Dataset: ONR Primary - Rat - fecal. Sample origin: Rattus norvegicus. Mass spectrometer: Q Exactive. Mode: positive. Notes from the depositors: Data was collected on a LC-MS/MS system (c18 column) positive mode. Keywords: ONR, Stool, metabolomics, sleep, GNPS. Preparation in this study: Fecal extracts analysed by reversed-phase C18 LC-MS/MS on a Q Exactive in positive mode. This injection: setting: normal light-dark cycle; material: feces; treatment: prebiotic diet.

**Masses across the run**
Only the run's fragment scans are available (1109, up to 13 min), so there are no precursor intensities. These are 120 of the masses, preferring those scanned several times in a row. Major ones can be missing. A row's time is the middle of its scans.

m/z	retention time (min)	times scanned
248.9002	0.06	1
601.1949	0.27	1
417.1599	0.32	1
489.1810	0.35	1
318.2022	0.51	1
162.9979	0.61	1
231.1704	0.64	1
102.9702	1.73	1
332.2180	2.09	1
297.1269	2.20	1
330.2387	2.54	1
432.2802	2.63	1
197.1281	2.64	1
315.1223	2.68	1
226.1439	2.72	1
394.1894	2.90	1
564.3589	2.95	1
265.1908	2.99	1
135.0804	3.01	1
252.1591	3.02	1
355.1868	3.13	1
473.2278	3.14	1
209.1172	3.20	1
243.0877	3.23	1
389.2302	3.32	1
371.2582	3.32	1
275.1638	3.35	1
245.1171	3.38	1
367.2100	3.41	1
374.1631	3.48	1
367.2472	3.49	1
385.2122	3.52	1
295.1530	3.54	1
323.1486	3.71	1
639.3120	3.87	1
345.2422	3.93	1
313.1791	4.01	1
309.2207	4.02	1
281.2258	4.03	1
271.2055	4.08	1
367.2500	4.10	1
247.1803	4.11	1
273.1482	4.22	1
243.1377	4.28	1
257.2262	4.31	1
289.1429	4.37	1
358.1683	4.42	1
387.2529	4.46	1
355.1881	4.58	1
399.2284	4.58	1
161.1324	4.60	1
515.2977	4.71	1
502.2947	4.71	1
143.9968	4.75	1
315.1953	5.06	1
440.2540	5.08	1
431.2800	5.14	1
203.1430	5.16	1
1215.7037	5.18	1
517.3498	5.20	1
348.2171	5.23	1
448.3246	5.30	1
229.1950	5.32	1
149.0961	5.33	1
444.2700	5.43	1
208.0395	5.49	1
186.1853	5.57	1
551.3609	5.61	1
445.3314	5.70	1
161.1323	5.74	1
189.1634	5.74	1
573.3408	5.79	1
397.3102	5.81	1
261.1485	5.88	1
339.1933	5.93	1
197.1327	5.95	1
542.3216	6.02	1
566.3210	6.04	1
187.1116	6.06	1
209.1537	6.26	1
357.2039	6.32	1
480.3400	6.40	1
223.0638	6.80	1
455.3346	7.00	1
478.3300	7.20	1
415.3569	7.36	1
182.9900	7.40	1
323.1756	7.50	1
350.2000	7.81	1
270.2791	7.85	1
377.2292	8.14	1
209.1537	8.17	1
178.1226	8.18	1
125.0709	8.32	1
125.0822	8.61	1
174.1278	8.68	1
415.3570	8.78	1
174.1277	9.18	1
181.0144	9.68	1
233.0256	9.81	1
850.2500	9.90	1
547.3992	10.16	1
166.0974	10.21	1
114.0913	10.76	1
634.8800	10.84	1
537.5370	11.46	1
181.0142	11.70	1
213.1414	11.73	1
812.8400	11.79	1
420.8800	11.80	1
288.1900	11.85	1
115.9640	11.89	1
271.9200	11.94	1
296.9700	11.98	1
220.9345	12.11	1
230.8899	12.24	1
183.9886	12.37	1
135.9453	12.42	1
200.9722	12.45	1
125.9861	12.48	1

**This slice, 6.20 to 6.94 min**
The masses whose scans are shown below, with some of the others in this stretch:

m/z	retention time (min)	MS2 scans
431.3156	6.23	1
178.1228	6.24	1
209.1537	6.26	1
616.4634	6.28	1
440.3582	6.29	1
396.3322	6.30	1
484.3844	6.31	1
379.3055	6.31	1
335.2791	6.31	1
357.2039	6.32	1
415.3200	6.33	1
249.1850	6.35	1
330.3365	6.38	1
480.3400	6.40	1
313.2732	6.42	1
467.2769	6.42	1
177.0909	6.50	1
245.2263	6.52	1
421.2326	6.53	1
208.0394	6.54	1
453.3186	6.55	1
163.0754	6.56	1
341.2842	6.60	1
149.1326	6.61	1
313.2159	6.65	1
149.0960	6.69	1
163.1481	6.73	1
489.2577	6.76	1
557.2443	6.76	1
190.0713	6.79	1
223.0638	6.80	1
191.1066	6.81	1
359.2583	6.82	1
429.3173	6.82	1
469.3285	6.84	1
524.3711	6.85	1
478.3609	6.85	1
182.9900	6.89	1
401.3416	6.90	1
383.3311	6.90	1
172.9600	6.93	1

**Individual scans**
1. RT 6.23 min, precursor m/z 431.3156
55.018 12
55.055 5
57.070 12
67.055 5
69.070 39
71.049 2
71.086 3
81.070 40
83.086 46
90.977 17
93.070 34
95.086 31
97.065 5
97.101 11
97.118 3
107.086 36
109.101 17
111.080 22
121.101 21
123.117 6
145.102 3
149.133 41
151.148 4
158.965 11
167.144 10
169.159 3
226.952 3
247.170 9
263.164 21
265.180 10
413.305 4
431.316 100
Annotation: Ion formula C27H43O4+; adduct and structure open.
Peaks:
m/z 431.316 C27H43O4+ precursor
m/z 413.305 C27H41O3+ loss of H2O
m/z 265.180 C16H25O3+
m/z 263.164 C16H23O3+
m/z 247.170 C16H23O2+
m/z 169.159 C11H21O+
m/z 167.144 C11H19O+
m/z 151.148 C11H19+
m/z 149.133 C11H17+
m/z 145.102 C11H13+
m/z 123.117 C9H15+
m/z 121.101 C9H13+
m/z 111.080 C7H11O+
m/z 109.101 C8H13+
m/z 107.086 C8H11+
m/z 97.101 C7H13+
m/z 97.065 C6H9O+
m/z 95.086 C7H11+
m/z 93.070 C7H9+
m/z 83.086 C6H11+
m/z 81.070 C6H9+
m/z 71.086 C5H11+
m/z 71.049 C4H7O+
m/z 69.070 C5H9+
m/z 67.055 C5H7+
m/z 57.070 C4H9+
m/z 55.055 C4H7+
m/z 55.018 C3H3O+

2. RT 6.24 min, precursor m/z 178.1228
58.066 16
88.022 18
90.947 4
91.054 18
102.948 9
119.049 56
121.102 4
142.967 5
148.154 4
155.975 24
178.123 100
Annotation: Ion formula C11H16NO+; adduct and structure open.
Peaks:
m/z 178.123 C11H16NO+ precursor
m/z 121.102 C9H13+ loss of C2H3NO
m/z 119.049 C8H7O+ loss of C3H9N
m/z 91.054 C7H7+ loss of C4H9NO
m/z 58.066 C3H8N+
Candidates for C11H16NO [M]+, with the chance of each:
trimethyl(phenacyl)azanium, C[N+](C)(C)CC(=O)c1ccccc1 (23%)
(3-formylphenyl)methyl-trimethylazanium, C[N+](C)(C)Cc1cccc(C=O)c1 (18%)
(2-formylphenyl)methyl-trimethylazanium, C[N+](C)(C)Cc1ccccc1C=O (17%)
(4-formylphenyl)methyl-trimethylazanium, C[N+](C)(C)Cc1ccc(C=O)cc1 (4%)
other (38%)

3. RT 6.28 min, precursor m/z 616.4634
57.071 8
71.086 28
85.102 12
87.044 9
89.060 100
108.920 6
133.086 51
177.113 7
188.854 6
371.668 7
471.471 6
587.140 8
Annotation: C30H66NO11+; most likely C30H62O11 as [M+NH4]+. No structure assigned. Likely class: Organooxygen compounds.
Peaks:
m/z 133.086 C6H13O3+
m/z 89.060 C4H9O2+
m/z 87.044 C4H7O2+
m/z 85.102 C6H13+
m/z 71.086 C5H11+
m/z 57.071 C4H9+
Candidates for C30H62O11 [M+NH4]+, with the chance of each:
CCCCCCCCCCOCCOCCOCCOCCOCCOCCOCCOCCOCCOCCO (46%)
other (54%)

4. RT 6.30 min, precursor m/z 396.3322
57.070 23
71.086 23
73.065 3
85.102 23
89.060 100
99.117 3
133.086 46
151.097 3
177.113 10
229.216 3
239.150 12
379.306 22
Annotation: [M+NH4]+ of C20H42O6; a weak lead is 2-[2-[2-[2-(2-decoxyethoxy)ethoxy]ethoxy]ethoxy]ethanol, CCCCCCCCCCOCCOCCOCCOCCOCCO or something close to it. Likely class: Organooxygen compounds.
Peaks:
m/z 379.306 C20H43O6+ loss of NH3
m/z 239.150 C10H23O6+
m/z 177.113 C8H17O4+
m/z 133.086 C6H13O3+
m/z 89.060 C4H9O2+
m/z 85.102 C6H13+
m/z 71.086 C5H11+
m/z 57.070 C4H9+

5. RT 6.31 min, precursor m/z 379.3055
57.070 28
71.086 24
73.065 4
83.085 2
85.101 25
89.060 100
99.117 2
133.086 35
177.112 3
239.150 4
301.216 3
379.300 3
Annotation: Comes out with scan 4, and together they fit one molecule, C20H42O6, as [M+NH4]+ there and [M+H]+ here. That would make the ion C20H43O6+.
Peaks:
m/z 239.150 C10H23O6+
m/z 133.086 C6H13O3+
m/z 89.060 C4H9O2+
m/z 85.101 C6H13+
m/z 71.086 C5H11+
m/z 57.070 C4H9+

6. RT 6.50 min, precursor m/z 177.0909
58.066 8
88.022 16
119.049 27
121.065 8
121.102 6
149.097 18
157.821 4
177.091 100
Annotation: Ion formula C11H13O2+; adduct and structure open.
Peaks:
m/z 177.091 C11H13O2+ precursor
m/z 149.097 C10H13O+ loss of CO
m/z 121.102 C9H13+ loss of C2O2
m/z 121.065 C8H9O+ loss of C3H4O
m/z 119.049 C8H7O+ loss of C3H6O

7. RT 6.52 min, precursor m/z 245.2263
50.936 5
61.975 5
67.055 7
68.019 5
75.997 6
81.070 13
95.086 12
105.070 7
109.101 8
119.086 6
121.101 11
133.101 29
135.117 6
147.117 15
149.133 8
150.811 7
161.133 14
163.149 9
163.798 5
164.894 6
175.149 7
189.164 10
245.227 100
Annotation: Ion formula C18H29+; adduct and structure open.
Peaks:
m/z 245.227 C18H29+ precursor
m/z 189.164 C14H21+ loss of C4H8
m/z 175.149 C13H19+ loss of C5H10
m/z 163.149 C12H19+ loss of C6H10
m/z 161.133 C12H17+ loss of C6H12
m/z 149.133 C11H17+ loss of C7H12
m/z 147.117 C11H15+ loss of C7H14
m/z 135.117 C10H15+
m/z 133.101 C10H13+
m/z 121.101 C9H13+
m/z 119.086 C9H11+
m/z 109.101 C8H13+
m/z 105.070 C8H9+
m/z 95.086 C7H11+
m/z 81.070 C6H9+
m/z 67.055 C5H7+

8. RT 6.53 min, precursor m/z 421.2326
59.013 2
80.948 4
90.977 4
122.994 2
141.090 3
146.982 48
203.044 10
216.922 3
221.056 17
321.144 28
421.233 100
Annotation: C18H39NaO7P+; most likely C18H39O7P as [M+Na]+. No structure assigned. Likely class: Organic phosphoric acids and derivatives.
Peaks:
m/z 421.233 C18H39NaO7P+ precursor
m/z 321.144 C12H27NaO6P+
m/z 221.056 C6H15NaO5P+
m/z 203.044 C6H13NaO4P+
m/z 146.982 C2H5NaO4P+
m/z 141.090 C6H14NaO2+
Candidates for C18H39O7P [M+Na]+, with the chance of each:
Tri(butoxyethyl)phosphate, CCCCOCCOP(=O)(OCCOCCCC)OCCOCCCC (17%)
other (83%)

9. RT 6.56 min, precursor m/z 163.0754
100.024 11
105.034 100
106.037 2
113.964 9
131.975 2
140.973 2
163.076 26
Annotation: Ion formula C10H11O2+; adduct and structure open.
Peaks:
m/z 163.076 C10H11O2+ precursor
m/z 105.034 C7H5O+ loss of C3H6O
Candidates, with the chance of each:
3-hydroxypropyl benzoate, O=C(OCCCO)c1ccccc1 as [M+H-H2O]+ (4%)
Benzoylacetone, CC(=O)CC(=O)c1ccccc1 as [M+H]+ (4%)
Allyl benzoate, C=CCOC(=O)c1ccccc1 as [M+H]+ (4%)
other (88%)

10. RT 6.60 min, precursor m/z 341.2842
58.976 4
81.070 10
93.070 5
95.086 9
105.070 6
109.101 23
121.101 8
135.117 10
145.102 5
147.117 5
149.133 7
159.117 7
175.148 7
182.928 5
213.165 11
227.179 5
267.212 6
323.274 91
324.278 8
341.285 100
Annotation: Ion formula C24H37O+; adduct and structure open. Likely class: Steroids and steroid derivatives.
Peaks:
m/z 341.285 C24H37O+ precursor
m/z 323.274 C24H35+ loss of H2O
m/z 267.212 C20H27+ loss of C4H10O
m/z 227.179 C17H23+
m/z 213.165 C16H21+
m/z 175.148 C13H19+
m/z 159.117 C12H15+
m/z 149.133 C11H17+
m/z 147.117 C11H15+
m/z 145.102 C11H13+
m/z 135.117 C10H15+
m/z 121.101 C9H13+
m/z 109.101 C8H13+
m/z 105.070 C8H9+
m/z 95.086 C7H11+
m/z 93.070 C7H9+
m/z 81.070 C6H9+

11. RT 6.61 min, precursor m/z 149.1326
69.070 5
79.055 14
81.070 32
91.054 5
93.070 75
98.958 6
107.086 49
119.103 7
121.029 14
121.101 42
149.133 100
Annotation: Ion formula C11H17+; adduct and structure open.
Peaks:
m/z 149.133 C11H17+ precursor
m/z 121.101 C9H13+ loss of C2H4
m/z 107.086 C8H11+ loss of C3H6
m/z 93.070 C7H9+ loss of C4H8
m/z 91.054 C7H7+ loss of C4H10
m/z 81.070 C6H9+ loss of C5H8
m/z 79.055 C6H7+ loss of C5H10
m/z 69.070 C5H9+ loss of C6H8

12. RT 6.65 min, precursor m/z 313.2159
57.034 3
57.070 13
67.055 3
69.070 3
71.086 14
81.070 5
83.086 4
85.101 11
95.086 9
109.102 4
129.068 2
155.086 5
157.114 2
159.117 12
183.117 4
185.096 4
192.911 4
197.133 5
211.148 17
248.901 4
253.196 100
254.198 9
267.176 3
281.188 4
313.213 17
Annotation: Ion formula C21H29O2+; adduct and structure open. Likely class: Prenol lipids.
Peaks:
m/z 313.213 C21H29O2+ precursor
m/z 253.196 C19H25+ loss of C2H4O2
m/z 211.148 C16H19+
m/z 197.133 C15H17+
m/z 185.096 C13H13O+
m/z 183.117 C14H15+
m/z 159.117 C12H15+
m/z 155.086 C12H11+
m/z 95.086 C7H11+
m/z 85.101 C6H13+
m/z 83.086 C6H11+
m/z 81.070 C6H9+
m/z 71.086 C5H11+
m/z 57.070 C4H9+

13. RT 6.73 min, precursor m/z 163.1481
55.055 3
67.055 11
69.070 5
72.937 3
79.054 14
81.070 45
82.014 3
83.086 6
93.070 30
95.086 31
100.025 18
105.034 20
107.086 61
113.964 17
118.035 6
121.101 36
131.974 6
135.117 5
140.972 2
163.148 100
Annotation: Ion formula C12H19+; adduct and structure open.
Peaks:
m/z 163.148 C12H19+ precursor
m/z 135.117 C10H15+ loss of C2H4
m/z 121.101 C9H13+ loss of C3H6
m/z 107.086 C8H11+ loss of C4H8
m/z 95.086 C7H11+ loss of C5H8
m/z 93.070 C7H9+ loss of C5H10
m/z 83.086 C6H11+ loss of C6H8
m/z 81.070 C6H9+ loss of C6H10
m/z 79.054 C6H7+ loss of C6H12
m/z 69.070 C5H9+ loss of C7H10
m/z 67.055 C5H7+ loss of C7H12
m/z 55.055 C4H7+

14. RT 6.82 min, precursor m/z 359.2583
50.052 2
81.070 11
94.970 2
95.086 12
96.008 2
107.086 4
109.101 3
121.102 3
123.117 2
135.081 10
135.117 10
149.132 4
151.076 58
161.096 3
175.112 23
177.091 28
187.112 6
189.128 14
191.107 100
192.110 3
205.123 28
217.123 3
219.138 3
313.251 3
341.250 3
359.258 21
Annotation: Ion formula C23H35O3+; adduct and structure open.
Peaks:
m/z 359.258 C23H35O3+ precursor
m/z 205.123 C13H17O2+
m/z 191.107 C12H15O2+
m/z 189.128 C13H17O+
m/z 187.112 C13H15O+
m/z 177.091 C11H13O2+
m/z 175.112 C12H15O+
m/z 151.076 C9H11O2+
m/z 149.132 C11H17+
m/z 135.117 C10H15+
m/z 135.081 C9H11O+
m/z 95.086 C7H11+
m/z 81.070 C6H9+

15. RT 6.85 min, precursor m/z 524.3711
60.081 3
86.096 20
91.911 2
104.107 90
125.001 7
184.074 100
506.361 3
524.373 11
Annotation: LPC 18:0, C26H54NO7P, [M+H]+; lysophosphatidylcholine by its class-specific fragments.
Peaks:
m/z 524.373 C26H55NO7P+ precursor
m/z 184.074 C5H15NO4P+
m/z 125.001 C2H6O4P+
m/z 104.107 C5H14NO+
m/z 86.096 C5H12N+

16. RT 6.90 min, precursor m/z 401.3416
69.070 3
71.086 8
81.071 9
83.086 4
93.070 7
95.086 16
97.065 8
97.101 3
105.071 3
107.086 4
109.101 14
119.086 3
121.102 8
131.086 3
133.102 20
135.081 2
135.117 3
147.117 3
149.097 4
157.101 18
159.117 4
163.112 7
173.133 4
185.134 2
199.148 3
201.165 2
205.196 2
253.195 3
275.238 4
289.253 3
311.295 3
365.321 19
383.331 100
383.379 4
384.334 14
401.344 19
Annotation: Ion formula C27H45O2+; adduct and structure open. Likely class: Steroids and steroid derivatives.
Peaks:
m/z 401.344 C27H45O2+ precursor
m/z 383.331 C27H43O+ loss of H2O
m/z 365.321 C27H41+ loss of 2 H2O
m/z 163.112 C11H15O+
m/z 157.101 C12H13+
m/z 149.097 C10H13O+
m/z 133.102 C10H13+
m/z 121.102 C9H13+
m/z 109.101 C8H13+
m/z 107.086 C8H11+
m/z 97.065 C6H9O+
m/z 95.086 C7H11+
m/z 93.070 C7H9+
m/z 81.071 C6H9+
m/z 71.086 C5H11+

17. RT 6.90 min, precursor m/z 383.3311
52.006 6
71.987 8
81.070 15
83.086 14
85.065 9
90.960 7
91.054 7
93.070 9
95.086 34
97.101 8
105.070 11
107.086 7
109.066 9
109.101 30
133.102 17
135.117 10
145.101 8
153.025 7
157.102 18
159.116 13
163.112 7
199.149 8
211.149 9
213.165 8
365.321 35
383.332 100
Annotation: Ion formula C27H43O+; adduct and structure open. Likely class: Steroids and steroid derivatives.
Peaks:
m/z 383.332 C27H43O+ precursor
m/z 365.321 C27H41+ loss of H2O
m/z 211.149 C16H19+
m/z 199.149 C15H19+
m/z 163.112 C11H15O+
m/z 159.116 C12H15+
m/z 157.102 C12H13+
m/z 145.101 C11H13+
m/z 135.117 C10H15+
m/z 133.102 C10H13+
m/z 109.101 C8H13+
m/z 109.066 C7H9O+
m/z 107.086 C8H11+
m/z 105.070 C8H9+
m/z 97.101 C7H13+
m/z 95.086 C7H11+
m/z 93.070 C7H9+
m/z 91.054 C7H7+
m/z 85.065 C5H9O+
m/z 83.086 C6H11+
m/z 81.070 C6H9+

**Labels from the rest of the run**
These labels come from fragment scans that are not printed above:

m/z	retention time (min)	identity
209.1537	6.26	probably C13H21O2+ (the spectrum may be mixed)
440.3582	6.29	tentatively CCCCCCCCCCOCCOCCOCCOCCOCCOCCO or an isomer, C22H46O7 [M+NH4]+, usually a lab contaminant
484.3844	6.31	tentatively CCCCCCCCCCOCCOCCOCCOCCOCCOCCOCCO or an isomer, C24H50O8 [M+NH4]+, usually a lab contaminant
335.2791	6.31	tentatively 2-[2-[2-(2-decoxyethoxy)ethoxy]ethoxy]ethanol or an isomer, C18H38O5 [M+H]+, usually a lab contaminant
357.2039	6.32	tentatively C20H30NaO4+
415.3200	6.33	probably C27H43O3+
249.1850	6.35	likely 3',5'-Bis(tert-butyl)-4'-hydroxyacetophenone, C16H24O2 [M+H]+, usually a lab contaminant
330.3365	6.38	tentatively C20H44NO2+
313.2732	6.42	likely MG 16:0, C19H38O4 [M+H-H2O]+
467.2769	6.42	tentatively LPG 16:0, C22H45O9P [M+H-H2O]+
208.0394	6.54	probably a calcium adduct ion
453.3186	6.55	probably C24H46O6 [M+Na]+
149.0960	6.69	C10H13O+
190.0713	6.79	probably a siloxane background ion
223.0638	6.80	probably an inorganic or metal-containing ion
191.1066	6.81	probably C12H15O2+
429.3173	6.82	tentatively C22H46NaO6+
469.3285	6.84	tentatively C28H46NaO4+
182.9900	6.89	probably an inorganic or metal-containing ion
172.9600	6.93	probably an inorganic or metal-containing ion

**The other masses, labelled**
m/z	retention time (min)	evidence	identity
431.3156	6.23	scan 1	C27H43O4+
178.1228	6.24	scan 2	C11H16NO+
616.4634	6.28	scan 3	probably C30H62O11 [M+NH4]+
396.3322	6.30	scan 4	tentatively 2-[2-[2-[2-(2-decoxyethoxy)ethoxy]ethoxy]ethoxy]ethanol or an isomer, C20H42O6 [M+NH4]+, usually a lab contaminant
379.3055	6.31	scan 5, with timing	probably [M+H]+ of the molecule that gives 396.3322 (C20H42O6), usually a lab contaminant
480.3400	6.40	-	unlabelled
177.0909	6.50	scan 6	C11H13O2+
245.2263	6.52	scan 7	C18H29+
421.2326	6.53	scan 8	probably C18H39O7P [M+Na]+
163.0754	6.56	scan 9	C10H11O2+
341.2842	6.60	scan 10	C24H37O+
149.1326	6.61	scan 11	C11H17+
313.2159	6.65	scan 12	C21H29O2+
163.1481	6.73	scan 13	C12H19+
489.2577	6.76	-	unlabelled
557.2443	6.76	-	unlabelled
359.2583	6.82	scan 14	C23H35O3+
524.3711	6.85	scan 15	LPC 18:0, C26H54NO7P [M+H]+
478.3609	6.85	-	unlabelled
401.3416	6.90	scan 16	C27H45O2+
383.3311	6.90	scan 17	C27H43O+

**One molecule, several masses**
- At 6.30 min, 2 masses probably come from one molecule, tentatively 2-[2-[2-[2-(2-decoxyethoxy)ethoxy]ethoxy]ethoxy]ethanol or an isomer (C20H42O6), usually a lab contaminant: 396.3322 [M+NH4]+ and 379.3055 [M+H]+.